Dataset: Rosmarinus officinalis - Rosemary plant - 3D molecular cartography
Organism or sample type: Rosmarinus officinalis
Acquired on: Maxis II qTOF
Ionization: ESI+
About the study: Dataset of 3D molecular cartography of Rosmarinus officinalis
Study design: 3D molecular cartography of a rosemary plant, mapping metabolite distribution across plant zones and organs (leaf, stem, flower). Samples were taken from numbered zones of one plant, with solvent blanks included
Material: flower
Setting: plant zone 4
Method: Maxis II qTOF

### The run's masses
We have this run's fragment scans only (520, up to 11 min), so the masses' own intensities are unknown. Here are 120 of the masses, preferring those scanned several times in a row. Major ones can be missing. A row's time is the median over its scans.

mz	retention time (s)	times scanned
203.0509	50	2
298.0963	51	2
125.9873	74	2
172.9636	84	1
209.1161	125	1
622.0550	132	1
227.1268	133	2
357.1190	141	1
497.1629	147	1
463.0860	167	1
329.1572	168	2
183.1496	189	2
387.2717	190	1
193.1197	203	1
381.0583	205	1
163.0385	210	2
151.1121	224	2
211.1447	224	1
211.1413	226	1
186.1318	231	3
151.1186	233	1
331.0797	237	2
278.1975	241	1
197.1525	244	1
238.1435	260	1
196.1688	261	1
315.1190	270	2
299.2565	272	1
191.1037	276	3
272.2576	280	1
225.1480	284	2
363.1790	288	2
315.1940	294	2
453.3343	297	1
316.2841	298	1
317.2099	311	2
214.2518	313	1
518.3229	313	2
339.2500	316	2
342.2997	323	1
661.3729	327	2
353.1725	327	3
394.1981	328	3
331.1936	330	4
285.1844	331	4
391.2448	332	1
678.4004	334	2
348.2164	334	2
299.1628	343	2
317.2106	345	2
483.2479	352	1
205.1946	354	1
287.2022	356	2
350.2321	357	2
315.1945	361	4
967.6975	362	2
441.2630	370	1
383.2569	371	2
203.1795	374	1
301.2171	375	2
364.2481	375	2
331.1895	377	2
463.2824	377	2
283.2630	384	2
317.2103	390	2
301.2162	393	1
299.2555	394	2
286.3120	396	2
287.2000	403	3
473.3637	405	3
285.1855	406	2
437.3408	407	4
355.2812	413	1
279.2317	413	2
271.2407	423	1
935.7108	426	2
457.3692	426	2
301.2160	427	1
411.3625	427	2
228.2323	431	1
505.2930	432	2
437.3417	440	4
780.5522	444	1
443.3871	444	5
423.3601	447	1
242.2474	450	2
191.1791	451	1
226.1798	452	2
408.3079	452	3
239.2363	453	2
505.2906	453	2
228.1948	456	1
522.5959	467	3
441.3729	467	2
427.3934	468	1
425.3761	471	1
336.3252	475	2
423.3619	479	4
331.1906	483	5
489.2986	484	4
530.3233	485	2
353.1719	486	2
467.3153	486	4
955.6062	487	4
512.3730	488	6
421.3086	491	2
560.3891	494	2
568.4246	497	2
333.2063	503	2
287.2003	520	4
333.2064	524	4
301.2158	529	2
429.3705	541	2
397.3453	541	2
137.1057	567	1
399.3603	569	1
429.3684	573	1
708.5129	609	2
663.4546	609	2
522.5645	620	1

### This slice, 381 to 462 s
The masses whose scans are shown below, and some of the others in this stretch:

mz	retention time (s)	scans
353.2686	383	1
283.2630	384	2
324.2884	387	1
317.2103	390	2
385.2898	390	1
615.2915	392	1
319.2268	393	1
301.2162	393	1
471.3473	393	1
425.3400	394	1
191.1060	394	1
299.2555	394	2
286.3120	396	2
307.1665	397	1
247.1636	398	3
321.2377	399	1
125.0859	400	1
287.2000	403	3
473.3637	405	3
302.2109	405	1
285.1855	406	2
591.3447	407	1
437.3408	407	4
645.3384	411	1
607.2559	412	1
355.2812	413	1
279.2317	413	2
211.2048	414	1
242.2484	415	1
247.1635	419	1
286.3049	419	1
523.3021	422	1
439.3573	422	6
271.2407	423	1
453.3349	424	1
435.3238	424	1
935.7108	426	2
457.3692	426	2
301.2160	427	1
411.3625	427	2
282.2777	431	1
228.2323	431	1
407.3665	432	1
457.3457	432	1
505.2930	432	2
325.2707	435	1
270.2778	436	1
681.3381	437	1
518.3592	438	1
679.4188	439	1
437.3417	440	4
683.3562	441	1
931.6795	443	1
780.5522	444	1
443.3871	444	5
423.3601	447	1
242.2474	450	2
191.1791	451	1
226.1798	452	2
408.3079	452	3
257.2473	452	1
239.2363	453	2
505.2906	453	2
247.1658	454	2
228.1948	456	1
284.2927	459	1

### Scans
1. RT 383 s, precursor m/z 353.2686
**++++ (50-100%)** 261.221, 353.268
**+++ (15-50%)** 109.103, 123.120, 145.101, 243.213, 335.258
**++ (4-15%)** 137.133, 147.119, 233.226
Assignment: A weak lead: MG 18:3, C21H36O4, [M+H]+. Confidence 0.56.
Peak formulas, by exact mass: m/z 353.268 C21H37O4+ precursor; m/z 335.258 C21H35O3+; m/z 261.221 C18H29O+; m/z 233.226 C17H29+; m/z 145.101 C11H13+; m/z 137.133 C10H17+

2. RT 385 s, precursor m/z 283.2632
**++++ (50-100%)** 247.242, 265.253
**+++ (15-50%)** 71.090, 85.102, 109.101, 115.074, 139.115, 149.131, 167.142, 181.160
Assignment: Ion C18H35O2+, likely [M+H]+ of C18H34O2; structure open. Confidence 0.80.
Peak formulas, by exact mass: m/z 265.253 C18H33O+; m/z 247.242 C18H31+; m/z 181.160 C12H21O+; m/z 167.142 C11H19O+; m/z 149.131 C11H17+; m/z 115.074 C6H11O2+; m/z 109.101 C8H13+; m/z 85.102 C6H13+

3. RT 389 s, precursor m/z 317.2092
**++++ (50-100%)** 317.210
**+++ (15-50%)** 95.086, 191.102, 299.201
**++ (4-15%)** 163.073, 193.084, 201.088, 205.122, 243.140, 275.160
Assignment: Tentative composition C20H29O3+. Confidence 0.76.
Peak formulas, by exact mass: m/z 317.210 C20H29O3+ precursor; m/z 299.201 C20H27O2+; m/z 243.140 C16H19O2+; m/z 205.122 C13H17O2+; m/z 95.086 C7H11+

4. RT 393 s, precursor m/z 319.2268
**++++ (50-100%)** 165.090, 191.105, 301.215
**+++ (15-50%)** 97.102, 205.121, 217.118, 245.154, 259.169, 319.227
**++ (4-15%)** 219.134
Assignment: Composition C20H31O3+; not identified further. Confidence 1.00.
Peak formulas, by exact mass: m/z 319.227 C20H31O3+ precursor; m/z 301.215 C20H29O2+; m/z 259.169 C17H23O2+; m/z 245.154 C16H21O2+; m/z 205.121 C13H17O2+; m/z 191.105 C12H15O2+; m/z 165.090 C10H13O2+; m/z 97.102 C7H13+

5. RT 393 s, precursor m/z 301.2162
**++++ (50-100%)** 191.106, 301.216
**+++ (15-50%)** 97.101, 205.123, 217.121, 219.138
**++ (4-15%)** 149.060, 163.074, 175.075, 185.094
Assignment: Composition C20H29O2+; not identified further. Confidence 1.00.
Possible structures for C20H28O2 [M+H]+ (probability): Sugiol, CC(C)c1cc2c(cc1O)C1(C)CCCC(C)(C)C1CC2=O (0.08); CC(C)C1=CC2=C(C(=O)C1=O)C1(C)CCCC(C)(C)C1CC2 (0.04); something else (0.88)
Peak formulas, by exact mass: m/z 301.216 C20H29O2+ precursor; m/z 219.138 C14H19O2+; m/z 217.121 C14H17O2+; m/z 205.123 C13H17O2+; m/z 191.106 C12H15O2+; m/z 185.094 C13H13O+; m/z 175.075 C11H11O2+; m/z 163.074 C10H11O2+; m/z 149.060 C9H9O2+; m/z 97.101 C7H13+

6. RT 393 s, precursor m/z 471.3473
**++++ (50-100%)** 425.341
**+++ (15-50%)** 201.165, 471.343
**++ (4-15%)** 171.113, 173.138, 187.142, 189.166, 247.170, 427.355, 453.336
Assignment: Composition C30H47O4+; not identified further. Confidence 0.99.
Peak formulas, by exact mass: m/z 471.343 C30H47O4+ precursor; m/z 453.336 C30H45O3+; m/z 427.355 C29H47O2+; m/z 425.341 C29H45O2+; m/z 247.170 C16H23O2+; m/z 201.165 C15H21+

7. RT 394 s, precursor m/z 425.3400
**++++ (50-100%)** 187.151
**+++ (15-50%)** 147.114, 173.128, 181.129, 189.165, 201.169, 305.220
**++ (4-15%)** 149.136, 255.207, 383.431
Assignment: Tentative composition C29H45O2+. Possibly formed in the source. Some main peaks are unassigned, so the spectrum may be mixed.

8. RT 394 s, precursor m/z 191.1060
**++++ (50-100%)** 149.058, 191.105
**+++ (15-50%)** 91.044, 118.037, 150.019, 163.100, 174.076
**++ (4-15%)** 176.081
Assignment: Composition C12H15O2+; not identified further. This scan alone may not settle the call.

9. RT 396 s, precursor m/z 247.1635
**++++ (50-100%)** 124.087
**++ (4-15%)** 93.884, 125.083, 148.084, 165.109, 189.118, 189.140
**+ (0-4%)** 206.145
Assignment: Tentative composition C12H19N6+. Confidence 0.85.
Peak formulas, by exact mass: m/z 125.083 C5H9N4+; m/z 124.087 C6H10N3+

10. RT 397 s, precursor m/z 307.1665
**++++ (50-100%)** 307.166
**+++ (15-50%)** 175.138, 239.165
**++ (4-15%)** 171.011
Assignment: Composition C19H24NaO2+; not identified further. This ion alone may not settle the call.

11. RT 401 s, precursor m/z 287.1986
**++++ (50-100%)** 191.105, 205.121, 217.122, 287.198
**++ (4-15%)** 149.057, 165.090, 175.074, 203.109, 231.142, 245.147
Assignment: Ion C19H27O2+, likely [M+H]+ of C19H26O2; structure open. Confidence 0.70.
Peak formulas, by exact mass: m/z 287.198 C19H27O2+ precursor; m/z 217.122 C14H17O2+; m/z 205.121 C13H17O2+; m/z 191.105 C12H15O2+; m/z 175.074 C11H11O2+; m/z 165.090 C10H13O2+

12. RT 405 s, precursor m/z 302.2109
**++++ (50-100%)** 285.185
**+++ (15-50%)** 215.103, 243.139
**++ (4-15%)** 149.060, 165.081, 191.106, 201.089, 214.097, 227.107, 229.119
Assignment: Tentative composition C19H28NO2+. Confidence 0.65.
Peak formulas, by exact mass: m/z 285.185 C19H25O2+; m/z 243.139 C16H19O2+; m/z 201.089 C13H13O2+; m/z 191.106 C12H15O2+; m/z 149.060 C9H9O2+

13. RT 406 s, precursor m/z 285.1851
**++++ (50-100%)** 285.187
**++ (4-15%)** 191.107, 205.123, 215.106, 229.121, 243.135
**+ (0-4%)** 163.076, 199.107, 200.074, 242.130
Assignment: Composition C19H25O2+; not identified further. Confidence 1.00.
Peak formulas, by exact mass: m/z 285.187 C19H25O2+ precursor; m/z 229.121 C15H17O2+; m/z 215.106 C14H15O2+; m/z 205.123 C13H17O2+; m/z 191.107 C12H15O2+; m/z 163.076 C10H11O2+

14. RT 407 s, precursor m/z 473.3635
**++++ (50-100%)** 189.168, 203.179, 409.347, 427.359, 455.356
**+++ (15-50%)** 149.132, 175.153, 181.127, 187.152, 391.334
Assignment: Composition C30H49O4+; not identified further.

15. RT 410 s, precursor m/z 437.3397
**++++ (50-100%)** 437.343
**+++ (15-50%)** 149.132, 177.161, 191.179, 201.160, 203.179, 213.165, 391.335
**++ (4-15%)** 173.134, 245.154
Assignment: Composition C30H45O2+; not identified further.

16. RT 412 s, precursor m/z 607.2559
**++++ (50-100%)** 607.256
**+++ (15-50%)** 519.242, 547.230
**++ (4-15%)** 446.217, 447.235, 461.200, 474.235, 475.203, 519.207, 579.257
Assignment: Losses from the precursor: CO to 579.257, C2H4O2 to 547.230, C6H10O4 to 461.200.

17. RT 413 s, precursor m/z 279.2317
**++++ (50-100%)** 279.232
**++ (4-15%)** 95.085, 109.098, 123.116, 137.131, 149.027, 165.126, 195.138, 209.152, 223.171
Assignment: Ion C18H31O2+, likely [M+H]+ of C18H30O2; structure open. Confidence 0.76.
Peak formulas, by exact mass: m/z 279.232 C18H31O2+ precursor; m/z 209.152 C13H21O2+; m/z 195.138 C12H19O2+; m/z 165.126 C11H17O+; m/z 137.131 C10H17+; m/z 123.116 C9H15+; m/z 95.085 C7H11+

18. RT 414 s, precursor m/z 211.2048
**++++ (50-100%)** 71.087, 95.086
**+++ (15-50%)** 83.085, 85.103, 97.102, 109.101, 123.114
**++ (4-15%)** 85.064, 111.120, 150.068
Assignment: Composition C14H27O+; not identified further. Confidence 0.99.
Peak formulas, by exact mass: m/z 109.101 C8H13+; m/z 97.102 C7H13+; m/z 95.086 C7H11+; m/z 85.064 C5H9O+; m/z 83.085 C6H11+; m/z 71.087 C5H11+

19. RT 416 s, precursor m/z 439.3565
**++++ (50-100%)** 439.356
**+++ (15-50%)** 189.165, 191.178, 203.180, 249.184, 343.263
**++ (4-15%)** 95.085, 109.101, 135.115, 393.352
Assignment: Composition C30H47O2+; not identified further. Confidence 1.00.
Peak formulas, by exact mass: m/z 439.356 C30H47O2+ precursor; m/z 393.352 C29H45+; m/z 343.263 C23H35O2+; m/z 249.184 C16H25O2+; m/z 203.180 C15H23+; m/z 191.178 C14H23+; m/z 109.101 C8H13+; m/z 95.085 C7H11+

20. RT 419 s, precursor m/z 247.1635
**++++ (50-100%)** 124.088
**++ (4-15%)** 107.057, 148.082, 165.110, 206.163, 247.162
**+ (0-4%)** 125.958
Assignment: Possibly a dimer of the ion at 124.088. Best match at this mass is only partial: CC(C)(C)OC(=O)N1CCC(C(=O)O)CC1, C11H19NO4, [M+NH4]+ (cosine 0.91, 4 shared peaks).

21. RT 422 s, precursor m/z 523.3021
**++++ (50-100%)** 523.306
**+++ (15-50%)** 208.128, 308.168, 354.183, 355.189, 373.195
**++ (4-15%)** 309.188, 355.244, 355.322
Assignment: Tentative composition C30H44NaO6+. This scan alone may not settle the call. Confidence 0.77.
Peak formulas, by exact mass: m/z 523.306 C30H44NaO6+ precursor; m/z 373.195 C20H30NaO5+

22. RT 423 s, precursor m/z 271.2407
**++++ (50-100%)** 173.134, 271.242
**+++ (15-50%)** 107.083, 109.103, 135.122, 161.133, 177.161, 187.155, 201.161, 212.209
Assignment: Tentative composition C20H31+.

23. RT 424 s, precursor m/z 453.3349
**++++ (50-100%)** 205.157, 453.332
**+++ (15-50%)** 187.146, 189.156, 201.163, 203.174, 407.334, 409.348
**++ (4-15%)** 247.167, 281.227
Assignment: Composition C30H45O3+; not identified further. Confidence 0.93.
Peak formulas, by exact mass: m/z 453.332 C30H45O3+ precursor; m/z 409.348 C29H45O+; m/z 407.334 C29H43O+; m/z 281.227 C21H29+; m/z 247.167 C16H23O2+; m/z 205.157 C14H21O+; m/z 201.163 C15H21+; m/z 187.146 C14H19+

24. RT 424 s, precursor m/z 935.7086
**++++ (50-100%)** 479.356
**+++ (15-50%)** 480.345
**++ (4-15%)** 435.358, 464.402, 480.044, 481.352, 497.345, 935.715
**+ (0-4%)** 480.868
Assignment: Tentative composition C60H96NaO6+. This scan alone may not settle the call.

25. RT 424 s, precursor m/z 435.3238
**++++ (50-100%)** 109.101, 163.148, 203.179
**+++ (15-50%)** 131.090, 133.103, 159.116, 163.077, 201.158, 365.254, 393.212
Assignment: [M+Na]+ of C28H44O2; best candidate, uncertain: 1alpha-hydroxyvitamin D2, C=C1C(=CC=C2CCCC3(C)C2CCC3C(C)C=CC(C)C(C)C)CC(O)CC1O. Confidence 0.53.
Possible structures for C28H44O2 [M+Na]+ (probability): 1alpha-hydroxyvitamin D2, C=C1C(=CC=C2CCCC3(C)C2CCC3C(C)C=CC(C)C(C)C)CC(O)CC1O (0.53); something else (0.47)
Peak formulas, by exact mass: m/z 203.179 C15H23+; m/z 163.148 C12H19+; m/z 159.116 C12H15+; m/z 109.101 C8H13+

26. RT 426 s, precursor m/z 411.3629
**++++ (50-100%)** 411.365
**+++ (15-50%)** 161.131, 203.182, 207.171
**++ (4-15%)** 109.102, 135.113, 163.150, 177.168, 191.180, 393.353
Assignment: Composition C29H47O+; not identified further.

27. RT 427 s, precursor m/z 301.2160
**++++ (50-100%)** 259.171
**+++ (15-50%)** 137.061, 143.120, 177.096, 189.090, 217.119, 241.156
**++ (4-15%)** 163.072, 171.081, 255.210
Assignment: Ion C20H29O2+, likely [M+H]+ of C20H28O2; structure open. This scan alone may not settle the call. Confidence 0.76.
Possible structures for C20H28O2 [M+H]+ (probability): Sugiol, CC(C)c1cc2c(cc1O)C1(C)CCCC(C)(C)C1CC2=O (0.28); Villosin, C=C1CCC2C(C)(C)CCCC2(C)C1C=CC1=CCOC1=O (0.11); CC(C)c1ccc2c(c1O)C(=O)CC1C(C)(C)CCCC21C (0.03); something else (0.58)
Peak formulas, by exact mass: m/z 259.171 C17H23O2+; m/z 255.210 C19H27+; m/z 241.156 C17H21O+; m/z 189.090 C12H13O2+; m/z 171.081 C12H11O+

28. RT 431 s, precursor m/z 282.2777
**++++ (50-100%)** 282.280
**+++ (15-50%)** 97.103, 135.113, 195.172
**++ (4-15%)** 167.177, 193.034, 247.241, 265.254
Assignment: Composition C18H36NO+; not identified further.

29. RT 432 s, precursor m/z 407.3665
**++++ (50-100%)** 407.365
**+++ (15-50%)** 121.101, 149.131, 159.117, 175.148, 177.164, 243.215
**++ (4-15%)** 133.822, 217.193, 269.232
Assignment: Tentative composition C30H47+. This scan alone may not settle the call. Confidence 0.69.
Peak formulas, by exact mass: m/z 407.365 C30H47+ precursor; m/z 217.193 C16H25+; m/z 177.164 C13H21+; m/z 175.148 C13H19+; m/z 159.117 C12H15+; m/z 121.101 C9H13+

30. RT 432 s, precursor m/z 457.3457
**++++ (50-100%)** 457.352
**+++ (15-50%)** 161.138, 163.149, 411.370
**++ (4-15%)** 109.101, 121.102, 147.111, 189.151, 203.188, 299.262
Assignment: Fragments with one fitting formula: 163.149 C12H19+, 161.138 C6H17N4O+, 147.111 C6H15N2O2+, 121.102 C9H13+.

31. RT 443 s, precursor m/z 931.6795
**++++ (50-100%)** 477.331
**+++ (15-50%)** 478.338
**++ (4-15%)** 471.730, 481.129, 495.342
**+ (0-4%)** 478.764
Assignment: Tentative composition C60H92NaO6+. This ion alone may not settle the call. Confidence 0.63.

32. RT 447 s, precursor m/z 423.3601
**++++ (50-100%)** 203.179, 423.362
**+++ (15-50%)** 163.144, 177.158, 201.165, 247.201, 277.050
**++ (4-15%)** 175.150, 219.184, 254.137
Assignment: Tentative composition C30H47O+. This ion alone may not settle the call.

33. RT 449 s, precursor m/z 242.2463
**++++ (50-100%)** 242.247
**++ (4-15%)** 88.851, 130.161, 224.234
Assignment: Tentative composition C15H32NO+. This scan alone may not settle the call.

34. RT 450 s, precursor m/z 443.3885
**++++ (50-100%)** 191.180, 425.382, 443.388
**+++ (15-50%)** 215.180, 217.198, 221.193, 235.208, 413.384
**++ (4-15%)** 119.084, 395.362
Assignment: Composition C30H51O2+; not identified further.

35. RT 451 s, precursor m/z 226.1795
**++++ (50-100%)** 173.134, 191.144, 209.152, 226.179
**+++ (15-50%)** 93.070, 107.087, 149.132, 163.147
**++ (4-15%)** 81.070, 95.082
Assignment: Composition C13H24NO2+; not identified further. Confidence 1.00.
Peak formulas, by exact mass: m/z 226.179 C13H24NO2+ precursor; m/z 209.152 C13H21O2+; m/z 191.144 C13H19O+; m/z 163.147 C12H19+; m/z 149.132 C11H17+; m/z 107.087 C8H11+; m/z 93.070 C7H9+; m/z 81.070 C6H9+

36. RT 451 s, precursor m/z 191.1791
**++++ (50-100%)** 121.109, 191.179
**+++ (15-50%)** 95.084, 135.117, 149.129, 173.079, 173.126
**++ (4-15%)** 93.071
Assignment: Tentative composition C14H23+.

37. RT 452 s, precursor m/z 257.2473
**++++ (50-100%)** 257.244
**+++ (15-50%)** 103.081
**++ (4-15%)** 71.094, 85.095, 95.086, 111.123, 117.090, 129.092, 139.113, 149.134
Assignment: Composition C16H33O2+; not identified further. This scan alone may not settle the call.

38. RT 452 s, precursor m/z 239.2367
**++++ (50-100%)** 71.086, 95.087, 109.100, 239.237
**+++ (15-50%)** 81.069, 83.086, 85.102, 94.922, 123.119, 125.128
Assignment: Composition C16H31O+; not identified further. This scan alone may not settle the call. Confidence 0.97.
Possible structures for C16H32O2 [M+H-H2O]+ (probability): Palmitic acid, CCCCCCCCCCCCCCCC(=O)O (0.25); something else (0.75)
Peak formulas, by exact mass: m/z 239.237 C16H31O+ precursor; m/z 109.100 C8H13+; m/z 85.102 C6H13+; m/z 83.086 C6H11+; m/z 81.069 C6H9+; m/z 71.086 C5H11+

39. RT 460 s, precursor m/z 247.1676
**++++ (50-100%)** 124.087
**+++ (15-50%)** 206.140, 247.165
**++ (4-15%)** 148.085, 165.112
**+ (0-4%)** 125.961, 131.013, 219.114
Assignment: Tentative composition C16H23O2+. Confidence 0.54.

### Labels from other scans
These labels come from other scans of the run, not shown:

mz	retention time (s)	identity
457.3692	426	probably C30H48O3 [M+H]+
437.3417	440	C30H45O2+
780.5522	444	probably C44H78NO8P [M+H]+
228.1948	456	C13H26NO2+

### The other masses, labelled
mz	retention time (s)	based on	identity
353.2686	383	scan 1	tentatively MG 18:3, C21H36O4 [M+H]+
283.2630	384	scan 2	probably C18H34O2 [M+H]+
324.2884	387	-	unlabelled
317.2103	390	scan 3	tentatively C20H29O3+
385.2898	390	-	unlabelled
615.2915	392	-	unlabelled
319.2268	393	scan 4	C20H31O3+
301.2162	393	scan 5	C20H29O2+
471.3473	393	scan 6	C30H47O4+
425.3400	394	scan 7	tentatively C29H45O2+ (the spectrum may be mixed)
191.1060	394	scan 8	probably C12H15O2+
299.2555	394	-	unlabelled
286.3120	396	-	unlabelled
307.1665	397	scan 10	probably C19H24NaO2+
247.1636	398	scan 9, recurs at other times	tentatively C12H19N6+ (perhaps background, or a peak's tail)
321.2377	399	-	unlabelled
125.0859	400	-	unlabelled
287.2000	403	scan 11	probably C19H26O2 [M+H]+
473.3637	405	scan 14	probably C30H49O4+
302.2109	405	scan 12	tentatively C19H28NO2+
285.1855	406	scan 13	C19H25O2+
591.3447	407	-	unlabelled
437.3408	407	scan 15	probably C30H45O2+
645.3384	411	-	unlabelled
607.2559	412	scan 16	unlabelled
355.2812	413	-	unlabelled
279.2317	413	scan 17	probably C18H30O2 [M+H]+
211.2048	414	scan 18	C14H27O+
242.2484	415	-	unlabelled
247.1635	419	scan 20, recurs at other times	unlabelled (perhaps background, or a peak's tail)
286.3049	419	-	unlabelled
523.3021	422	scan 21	tentatively C30H44NaO6+
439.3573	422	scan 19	C30H47O2+
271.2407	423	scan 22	tentatively C20H31+
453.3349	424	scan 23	C30H45O3+
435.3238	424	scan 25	tentatively 1alpha-hydroxyvitamin D2, C28H44O2 [M+Na]+
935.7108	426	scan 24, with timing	probably [2M+Na]+ of the molecule that gives 457.3692 (C30H48O3)
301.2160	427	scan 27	probably C20H28O2 [M+H]+
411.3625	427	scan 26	probably C29H47O+
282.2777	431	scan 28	probably C18H36NO+
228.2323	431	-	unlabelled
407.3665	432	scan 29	tentatively C30H47+
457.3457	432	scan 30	unlabelled
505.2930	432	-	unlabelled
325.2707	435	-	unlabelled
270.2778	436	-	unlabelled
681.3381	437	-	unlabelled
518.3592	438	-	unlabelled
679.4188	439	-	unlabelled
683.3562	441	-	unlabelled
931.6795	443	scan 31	tentatively C60H92NaO6+
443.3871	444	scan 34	probably C30H51O2+
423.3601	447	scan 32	tentatively C30H47O+
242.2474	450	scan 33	tentatively C15H32NO+
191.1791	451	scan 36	tentatively C14H23+
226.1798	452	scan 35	C13H24NO2+
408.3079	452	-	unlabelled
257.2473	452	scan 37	probably C16H33O2+
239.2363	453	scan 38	probably C16H31O+
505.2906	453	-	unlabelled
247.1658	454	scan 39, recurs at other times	tentatively C16H23O2+ (perhaps background, or a peak's tail)
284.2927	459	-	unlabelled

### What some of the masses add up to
- At 426 s, 2 masses probably come from one molecule, C30H48O3: 457.3692 [M+H]+ and 935.7108 [2M+Na]+.